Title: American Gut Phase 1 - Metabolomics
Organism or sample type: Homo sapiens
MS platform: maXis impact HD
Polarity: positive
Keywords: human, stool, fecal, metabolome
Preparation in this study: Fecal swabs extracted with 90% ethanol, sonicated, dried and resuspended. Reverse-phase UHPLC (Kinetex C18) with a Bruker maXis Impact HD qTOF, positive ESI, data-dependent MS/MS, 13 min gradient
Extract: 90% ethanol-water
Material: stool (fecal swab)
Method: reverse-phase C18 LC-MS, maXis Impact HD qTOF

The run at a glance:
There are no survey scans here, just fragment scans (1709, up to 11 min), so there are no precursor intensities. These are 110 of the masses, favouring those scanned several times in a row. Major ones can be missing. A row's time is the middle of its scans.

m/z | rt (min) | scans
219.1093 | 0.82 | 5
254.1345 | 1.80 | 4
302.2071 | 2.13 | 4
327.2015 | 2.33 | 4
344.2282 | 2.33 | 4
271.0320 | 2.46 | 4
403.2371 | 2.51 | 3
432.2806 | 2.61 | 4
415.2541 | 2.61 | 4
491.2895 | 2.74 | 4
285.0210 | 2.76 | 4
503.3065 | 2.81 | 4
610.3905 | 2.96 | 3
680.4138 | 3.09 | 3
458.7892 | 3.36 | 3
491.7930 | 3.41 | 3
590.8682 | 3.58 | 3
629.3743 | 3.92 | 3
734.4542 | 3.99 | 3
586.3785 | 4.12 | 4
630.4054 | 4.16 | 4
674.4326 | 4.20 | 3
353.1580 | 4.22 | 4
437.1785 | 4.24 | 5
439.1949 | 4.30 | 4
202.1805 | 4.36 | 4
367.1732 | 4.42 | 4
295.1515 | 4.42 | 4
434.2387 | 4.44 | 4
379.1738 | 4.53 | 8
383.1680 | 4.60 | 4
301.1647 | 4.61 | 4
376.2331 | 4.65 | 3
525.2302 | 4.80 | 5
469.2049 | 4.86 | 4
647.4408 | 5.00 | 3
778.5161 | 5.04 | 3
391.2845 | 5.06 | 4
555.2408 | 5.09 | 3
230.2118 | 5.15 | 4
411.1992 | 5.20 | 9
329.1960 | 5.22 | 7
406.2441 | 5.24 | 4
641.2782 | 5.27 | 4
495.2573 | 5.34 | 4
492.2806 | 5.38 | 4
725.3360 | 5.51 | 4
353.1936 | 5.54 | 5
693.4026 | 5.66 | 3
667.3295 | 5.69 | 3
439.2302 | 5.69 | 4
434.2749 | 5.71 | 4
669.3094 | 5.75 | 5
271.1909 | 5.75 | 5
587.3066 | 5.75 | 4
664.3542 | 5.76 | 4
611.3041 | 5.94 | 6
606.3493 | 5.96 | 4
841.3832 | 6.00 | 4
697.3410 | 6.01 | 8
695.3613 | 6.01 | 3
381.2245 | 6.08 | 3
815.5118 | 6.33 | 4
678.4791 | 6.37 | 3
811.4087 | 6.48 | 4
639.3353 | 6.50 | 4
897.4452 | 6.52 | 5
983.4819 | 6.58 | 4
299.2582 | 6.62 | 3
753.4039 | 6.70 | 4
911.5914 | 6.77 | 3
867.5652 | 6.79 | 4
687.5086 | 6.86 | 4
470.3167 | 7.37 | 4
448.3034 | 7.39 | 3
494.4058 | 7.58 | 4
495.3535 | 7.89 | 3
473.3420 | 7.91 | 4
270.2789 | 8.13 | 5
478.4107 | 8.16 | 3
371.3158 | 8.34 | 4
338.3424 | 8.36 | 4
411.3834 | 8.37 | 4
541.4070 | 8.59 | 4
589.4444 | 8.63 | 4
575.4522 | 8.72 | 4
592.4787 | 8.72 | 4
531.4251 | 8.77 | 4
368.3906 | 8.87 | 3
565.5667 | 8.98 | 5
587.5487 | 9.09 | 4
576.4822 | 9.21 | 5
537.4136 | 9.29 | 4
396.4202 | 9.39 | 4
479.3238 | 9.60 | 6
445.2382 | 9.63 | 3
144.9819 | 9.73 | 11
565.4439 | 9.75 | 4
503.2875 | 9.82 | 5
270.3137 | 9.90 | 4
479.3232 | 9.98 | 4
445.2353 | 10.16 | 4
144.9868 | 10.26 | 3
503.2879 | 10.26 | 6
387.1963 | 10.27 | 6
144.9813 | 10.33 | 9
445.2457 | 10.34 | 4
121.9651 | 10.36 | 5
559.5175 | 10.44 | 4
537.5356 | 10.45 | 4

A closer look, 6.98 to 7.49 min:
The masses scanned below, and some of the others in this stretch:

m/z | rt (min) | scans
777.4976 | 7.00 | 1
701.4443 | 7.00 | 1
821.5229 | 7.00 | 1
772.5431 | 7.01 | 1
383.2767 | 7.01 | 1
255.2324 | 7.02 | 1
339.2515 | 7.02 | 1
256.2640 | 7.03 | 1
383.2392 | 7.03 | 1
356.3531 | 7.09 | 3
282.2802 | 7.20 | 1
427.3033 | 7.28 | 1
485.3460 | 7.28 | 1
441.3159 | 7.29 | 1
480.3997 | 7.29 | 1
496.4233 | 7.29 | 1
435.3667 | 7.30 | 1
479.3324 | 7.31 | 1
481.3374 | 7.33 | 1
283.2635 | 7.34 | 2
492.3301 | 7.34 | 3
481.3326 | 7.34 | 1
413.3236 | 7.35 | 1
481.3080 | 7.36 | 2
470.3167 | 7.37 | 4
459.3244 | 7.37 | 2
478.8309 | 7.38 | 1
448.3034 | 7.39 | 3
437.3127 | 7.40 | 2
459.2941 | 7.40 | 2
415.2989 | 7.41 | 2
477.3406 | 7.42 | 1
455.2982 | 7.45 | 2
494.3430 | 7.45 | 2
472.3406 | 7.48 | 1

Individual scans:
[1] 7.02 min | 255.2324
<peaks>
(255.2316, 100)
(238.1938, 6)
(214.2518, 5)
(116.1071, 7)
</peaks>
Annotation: Ion formula probably C16H31O2+. This scan alone may not settle the call.

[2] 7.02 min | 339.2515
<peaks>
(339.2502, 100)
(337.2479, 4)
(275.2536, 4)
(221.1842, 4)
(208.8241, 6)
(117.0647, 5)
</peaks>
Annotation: Ion formula probably C18H36NaO4+. This scan alone may not settle the call.

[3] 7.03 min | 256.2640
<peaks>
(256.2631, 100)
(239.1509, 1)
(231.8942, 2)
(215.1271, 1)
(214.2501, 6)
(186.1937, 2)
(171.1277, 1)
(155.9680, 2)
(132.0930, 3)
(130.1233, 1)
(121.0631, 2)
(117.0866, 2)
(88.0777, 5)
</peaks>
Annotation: Ion formula C16H34NO+; adduct and structure open. This scan alone may not settle the call.

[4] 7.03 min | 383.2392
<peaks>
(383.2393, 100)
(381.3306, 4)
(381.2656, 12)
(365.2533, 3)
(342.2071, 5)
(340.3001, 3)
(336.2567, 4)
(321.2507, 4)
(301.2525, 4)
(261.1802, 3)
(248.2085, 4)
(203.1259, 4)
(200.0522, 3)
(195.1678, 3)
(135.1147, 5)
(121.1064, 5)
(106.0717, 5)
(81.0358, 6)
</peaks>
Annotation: Ion formula probably C19H36NaO6+. This ion alone may not settle the call.

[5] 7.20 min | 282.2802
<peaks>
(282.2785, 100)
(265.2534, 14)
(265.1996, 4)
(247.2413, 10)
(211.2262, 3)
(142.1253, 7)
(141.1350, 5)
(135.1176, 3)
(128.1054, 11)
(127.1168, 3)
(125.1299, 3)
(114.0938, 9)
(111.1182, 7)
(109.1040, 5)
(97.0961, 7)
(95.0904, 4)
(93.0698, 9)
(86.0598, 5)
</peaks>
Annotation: Likely the lipid FA 18:1 amide (C18H35NO, [M+H]+).

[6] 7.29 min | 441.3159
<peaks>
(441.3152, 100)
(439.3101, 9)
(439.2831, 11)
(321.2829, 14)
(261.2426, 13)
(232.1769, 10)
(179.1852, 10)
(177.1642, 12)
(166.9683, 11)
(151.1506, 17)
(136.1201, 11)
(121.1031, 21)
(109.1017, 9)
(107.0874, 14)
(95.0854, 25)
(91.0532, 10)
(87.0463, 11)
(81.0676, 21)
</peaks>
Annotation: Small ions: 109.1017 C8H13+, 95.0854 C7H11+, 91.0532 C7H7+. Commonly read as 91.0532 (benzyl or tropylium), though other structures fit. No formula scored well. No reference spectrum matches.

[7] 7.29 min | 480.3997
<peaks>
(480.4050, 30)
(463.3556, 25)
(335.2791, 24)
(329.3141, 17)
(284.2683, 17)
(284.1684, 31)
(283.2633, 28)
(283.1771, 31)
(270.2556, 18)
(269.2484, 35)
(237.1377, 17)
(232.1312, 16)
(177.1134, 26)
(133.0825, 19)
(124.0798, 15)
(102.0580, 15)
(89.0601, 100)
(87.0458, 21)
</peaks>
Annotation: Small ions: 89.0601 C4H9O2+. Commonly read as 89.0601 (polyethylene glycol unit), though other structures fit. No formula scored well. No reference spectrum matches.

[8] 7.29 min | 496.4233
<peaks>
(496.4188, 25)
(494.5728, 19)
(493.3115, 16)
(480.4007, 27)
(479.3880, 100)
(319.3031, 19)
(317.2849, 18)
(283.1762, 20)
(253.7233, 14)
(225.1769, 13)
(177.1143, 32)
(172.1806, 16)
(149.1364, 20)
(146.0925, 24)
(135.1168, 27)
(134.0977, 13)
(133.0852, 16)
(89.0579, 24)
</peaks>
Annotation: Ion formula probably C26H58NO7+. This scan alone may not settle the call.

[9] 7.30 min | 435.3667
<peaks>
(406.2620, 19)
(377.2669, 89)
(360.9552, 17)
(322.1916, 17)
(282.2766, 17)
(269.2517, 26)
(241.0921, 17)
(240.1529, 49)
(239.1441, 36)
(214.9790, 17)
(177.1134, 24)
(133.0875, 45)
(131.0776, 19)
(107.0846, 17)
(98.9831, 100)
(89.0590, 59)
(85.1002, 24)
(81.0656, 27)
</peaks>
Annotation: Ion formula C24H51O6+; adduct and structure open. This scan alone may not settle the call.

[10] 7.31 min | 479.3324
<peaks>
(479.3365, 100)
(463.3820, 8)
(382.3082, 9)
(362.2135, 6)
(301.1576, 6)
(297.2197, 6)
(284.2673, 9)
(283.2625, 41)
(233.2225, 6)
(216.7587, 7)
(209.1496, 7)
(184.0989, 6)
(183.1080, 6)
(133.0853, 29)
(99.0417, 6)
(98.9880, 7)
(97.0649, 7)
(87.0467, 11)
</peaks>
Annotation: Ion formula probably C26H48NaO6+. This ion alone may not settle the call.
Peak assignments: 479.3365 C26H48NaO6+ precursor | 283.2625 C18H35O2+ | 209.1496 C11H22NaO2+ | 99.0417 C3H8NaO2+ | 97.0649 C6H9O+

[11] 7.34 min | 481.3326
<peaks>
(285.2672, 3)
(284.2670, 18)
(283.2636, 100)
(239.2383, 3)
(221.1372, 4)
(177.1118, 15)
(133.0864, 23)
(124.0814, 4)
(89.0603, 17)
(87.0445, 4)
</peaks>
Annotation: Small ions: 89.0603 C4H9O2+. Commonly read as 89.0603 (polyethylene glycol unit), though other structures fit. No formula scored well. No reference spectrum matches.

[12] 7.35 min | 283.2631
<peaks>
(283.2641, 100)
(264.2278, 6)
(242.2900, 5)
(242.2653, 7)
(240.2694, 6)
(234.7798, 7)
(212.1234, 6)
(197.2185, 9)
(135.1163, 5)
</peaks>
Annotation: Ion formula probably C18H35O2+.

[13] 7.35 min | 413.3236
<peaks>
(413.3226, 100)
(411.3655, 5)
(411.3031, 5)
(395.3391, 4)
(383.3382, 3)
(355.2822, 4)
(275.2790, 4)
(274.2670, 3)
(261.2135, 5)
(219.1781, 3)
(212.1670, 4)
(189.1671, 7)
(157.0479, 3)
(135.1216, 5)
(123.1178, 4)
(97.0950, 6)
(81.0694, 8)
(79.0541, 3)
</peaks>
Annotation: Ion formula probably C24H45O5+. This scan alone may not settle the call.

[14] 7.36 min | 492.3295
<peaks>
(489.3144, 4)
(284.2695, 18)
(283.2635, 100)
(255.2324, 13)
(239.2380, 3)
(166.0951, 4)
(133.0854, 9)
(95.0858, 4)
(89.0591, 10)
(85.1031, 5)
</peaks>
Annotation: Ion formula probably C28H46NO6+. This scan alone may not settle the call.
Peak assignments: 283.2635 C18H35O2+ | 255.2324 C16H31O2+

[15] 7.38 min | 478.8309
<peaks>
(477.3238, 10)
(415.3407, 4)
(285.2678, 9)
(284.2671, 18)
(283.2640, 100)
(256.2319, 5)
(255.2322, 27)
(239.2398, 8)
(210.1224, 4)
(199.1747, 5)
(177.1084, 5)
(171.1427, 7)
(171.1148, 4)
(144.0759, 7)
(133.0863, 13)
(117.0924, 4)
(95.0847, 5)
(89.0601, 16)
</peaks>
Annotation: Small ions: 144.0759 C5H10N3O2+, 95.0847 C7H11+, 89.0601 C4H9O2+. Commonly read as 89.0601 (polyethylene glycol unit), though other structures fit. No formula scored well. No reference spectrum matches.

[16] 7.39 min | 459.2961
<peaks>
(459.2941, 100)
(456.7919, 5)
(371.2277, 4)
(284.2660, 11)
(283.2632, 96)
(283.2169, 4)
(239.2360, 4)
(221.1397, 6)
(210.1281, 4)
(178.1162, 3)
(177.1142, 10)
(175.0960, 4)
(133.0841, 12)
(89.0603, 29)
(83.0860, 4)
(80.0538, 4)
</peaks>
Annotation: Ion formula probably C28H40N2NaO2+. This ion alone may not settle the call.
Peak assignments: 459.2941 C28H40N2NaO2+ precursor | 283.2632 C18H35O2+ | 283.2169 C19H27N2+ | 239.2360 C16H31O+

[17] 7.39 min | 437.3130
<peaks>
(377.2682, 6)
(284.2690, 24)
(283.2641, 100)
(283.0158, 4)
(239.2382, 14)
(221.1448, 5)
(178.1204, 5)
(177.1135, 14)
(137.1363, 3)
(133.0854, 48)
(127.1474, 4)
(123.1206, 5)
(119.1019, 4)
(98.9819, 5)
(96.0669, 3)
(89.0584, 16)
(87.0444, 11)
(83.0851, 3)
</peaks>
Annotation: Ion formula probably C28H41N2O2+. This scan alone may not settle the call.
Peak assignments: 283.2641 C18H35O2+ | 127.1474 C9H19+ | 87.0444 C4H7O2+

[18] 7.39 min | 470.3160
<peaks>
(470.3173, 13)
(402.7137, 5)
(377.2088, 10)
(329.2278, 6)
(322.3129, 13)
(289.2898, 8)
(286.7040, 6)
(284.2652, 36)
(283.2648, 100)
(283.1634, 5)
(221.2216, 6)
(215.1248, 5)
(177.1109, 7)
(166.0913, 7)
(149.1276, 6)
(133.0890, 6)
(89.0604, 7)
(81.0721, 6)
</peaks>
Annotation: Small ions: 149.1276 C6H17N2O2+, 89.0604 C4H9O2+. No formula scored well. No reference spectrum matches.

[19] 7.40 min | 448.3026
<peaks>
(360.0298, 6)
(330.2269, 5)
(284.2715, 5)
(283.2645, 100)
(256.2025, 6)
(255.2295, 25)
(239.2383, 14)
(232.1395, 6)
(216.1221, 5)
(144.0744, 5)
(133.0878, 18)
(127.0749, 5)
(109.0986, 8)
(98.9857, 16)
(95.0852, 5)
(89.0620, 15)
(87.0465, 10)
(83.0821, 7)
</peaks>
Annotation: Ion formula C26H42NO5+; adduct and structure open. This scan alone may not settle the call.

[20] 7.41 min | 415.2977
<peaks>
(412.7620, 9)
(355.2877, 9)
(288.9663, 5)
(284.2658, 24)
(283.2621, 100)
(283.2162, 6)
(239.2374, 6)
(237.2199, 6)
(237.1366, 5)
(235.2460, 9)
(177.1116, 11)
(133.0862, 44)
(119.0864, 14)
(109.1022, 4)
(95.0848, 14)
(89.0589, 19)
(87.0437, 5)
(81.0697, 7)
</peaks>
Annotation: Small ions: 95.0848 C7H11+, 89.0589 C4H9O2+, 81.0697 C6H9+. Commonly read as 89.0589 (polyethylene glycol unit), though other structures fit. No formula scored well. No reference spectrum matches.

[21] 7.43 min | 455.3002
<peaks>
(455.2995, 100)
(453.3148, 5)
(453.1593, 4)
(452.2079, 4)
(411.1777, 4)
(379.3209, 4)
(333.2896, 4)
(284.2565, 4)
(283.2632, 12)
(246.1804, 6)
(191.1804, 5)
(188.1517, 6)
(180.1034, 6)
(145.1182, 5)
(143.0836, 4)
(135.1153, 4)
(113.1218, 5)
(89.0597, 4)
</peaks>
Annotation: Small ions: 89.0597 C4H9O2+. Commonly read as 89.0597 (polyethylene glycol unit), though other structures fit. No formula scored well. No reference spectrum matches.

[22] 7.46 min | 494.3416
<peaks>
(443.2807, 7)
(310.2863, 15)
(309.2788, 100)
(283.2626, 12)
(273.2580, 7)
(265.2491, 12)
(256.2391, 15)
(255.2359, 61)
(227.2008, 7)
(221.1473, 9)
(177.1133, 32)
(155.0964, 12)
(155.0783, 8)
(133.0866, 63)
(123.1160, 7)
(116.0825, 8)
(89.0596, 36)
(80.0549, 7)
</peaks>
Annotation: Ion formula probably C26H49NNaO6+. This scan alone may not settle the call.
Peak assignments: 309.2788 C20H37O2+ | 283.2626 C18H35O2+ | 273.2580 C20H33+ | 265.2491 C16H34NaO+ | 227.2008 C14H27O2+ | 123.1160 C9H15+

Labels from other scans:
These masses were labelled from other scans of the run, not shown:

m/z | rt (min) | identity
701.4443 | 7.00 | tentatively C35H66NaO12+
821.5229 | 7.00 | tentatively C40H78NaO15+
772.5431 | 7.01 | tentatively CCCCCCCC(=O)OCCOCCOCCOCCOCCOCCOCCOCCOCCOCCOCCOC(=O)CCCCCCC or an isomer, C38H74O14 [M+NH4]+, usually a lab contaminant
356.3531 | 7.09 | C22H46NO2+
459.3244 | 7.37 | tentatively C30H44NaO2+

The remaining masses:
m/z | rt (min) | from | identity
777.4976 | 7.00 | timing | probably [M+Na]+ of the molecule that gives 772.5431 (C38H74O14), usually a lab contaminant
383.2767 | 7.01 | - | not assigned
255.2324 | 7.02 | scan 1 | tentatively C16H31O2+
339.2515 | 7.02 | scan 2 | tentatively C18H36NaO4+
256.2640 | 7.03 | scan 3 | probably C16H34NO+
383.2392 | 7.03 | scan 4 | tentatively C19H36NaO6+
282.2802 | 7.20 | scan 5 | likely FA 18:1 amide, C18H35NO [M+H]+, usually a lab contaminant
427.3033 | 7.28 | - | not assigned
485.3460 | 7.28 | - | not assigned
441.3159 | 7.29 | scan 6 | not assigned
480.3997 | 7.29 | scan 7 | not assigned
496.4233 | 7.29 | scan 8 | tentatively C26H58NO7+
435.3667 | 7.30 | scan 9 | probably C24H51O6+
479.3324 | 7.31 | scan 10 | tentatively C26H48NaO6+
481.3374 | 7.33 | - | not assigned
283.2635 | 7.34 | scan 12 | tentatively C18H35O2+
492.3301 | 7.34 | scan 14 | tentatively C28H46NO6+
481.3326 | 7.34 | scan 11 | not assigned
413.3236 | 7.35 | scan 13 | tentatively C24H45O5+
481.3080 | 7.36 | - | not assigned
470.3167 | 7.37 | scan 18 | not assigned
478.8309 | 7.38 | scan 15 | not assigned
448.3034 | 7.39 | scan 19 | probably C26H42NO5+
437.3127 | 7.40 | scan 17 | tentatively C28H41N2O2+
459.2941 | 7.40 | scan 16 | tentatively C28H40N2NaO2+
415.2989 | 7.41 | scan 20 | not assigned
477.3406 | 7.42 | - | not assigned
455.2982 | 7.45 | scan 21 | not assigned
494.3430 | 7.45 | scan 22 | tentatively C26H49NNaO6+
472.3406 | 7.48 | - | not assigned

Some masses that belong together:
- At 7.01 min, 2 masses probably come from one molecule, tentatively CCCCCCCC(=O)OCCOCCOCCOCCOCCOCCOCCOCCOCCOCCOCCOC(=O)CCCCCCC or an isomer (C38H74O14), usually a lab contaminant: 772.5431 [M+NH4]+ and 777.4976 [M+Na]+.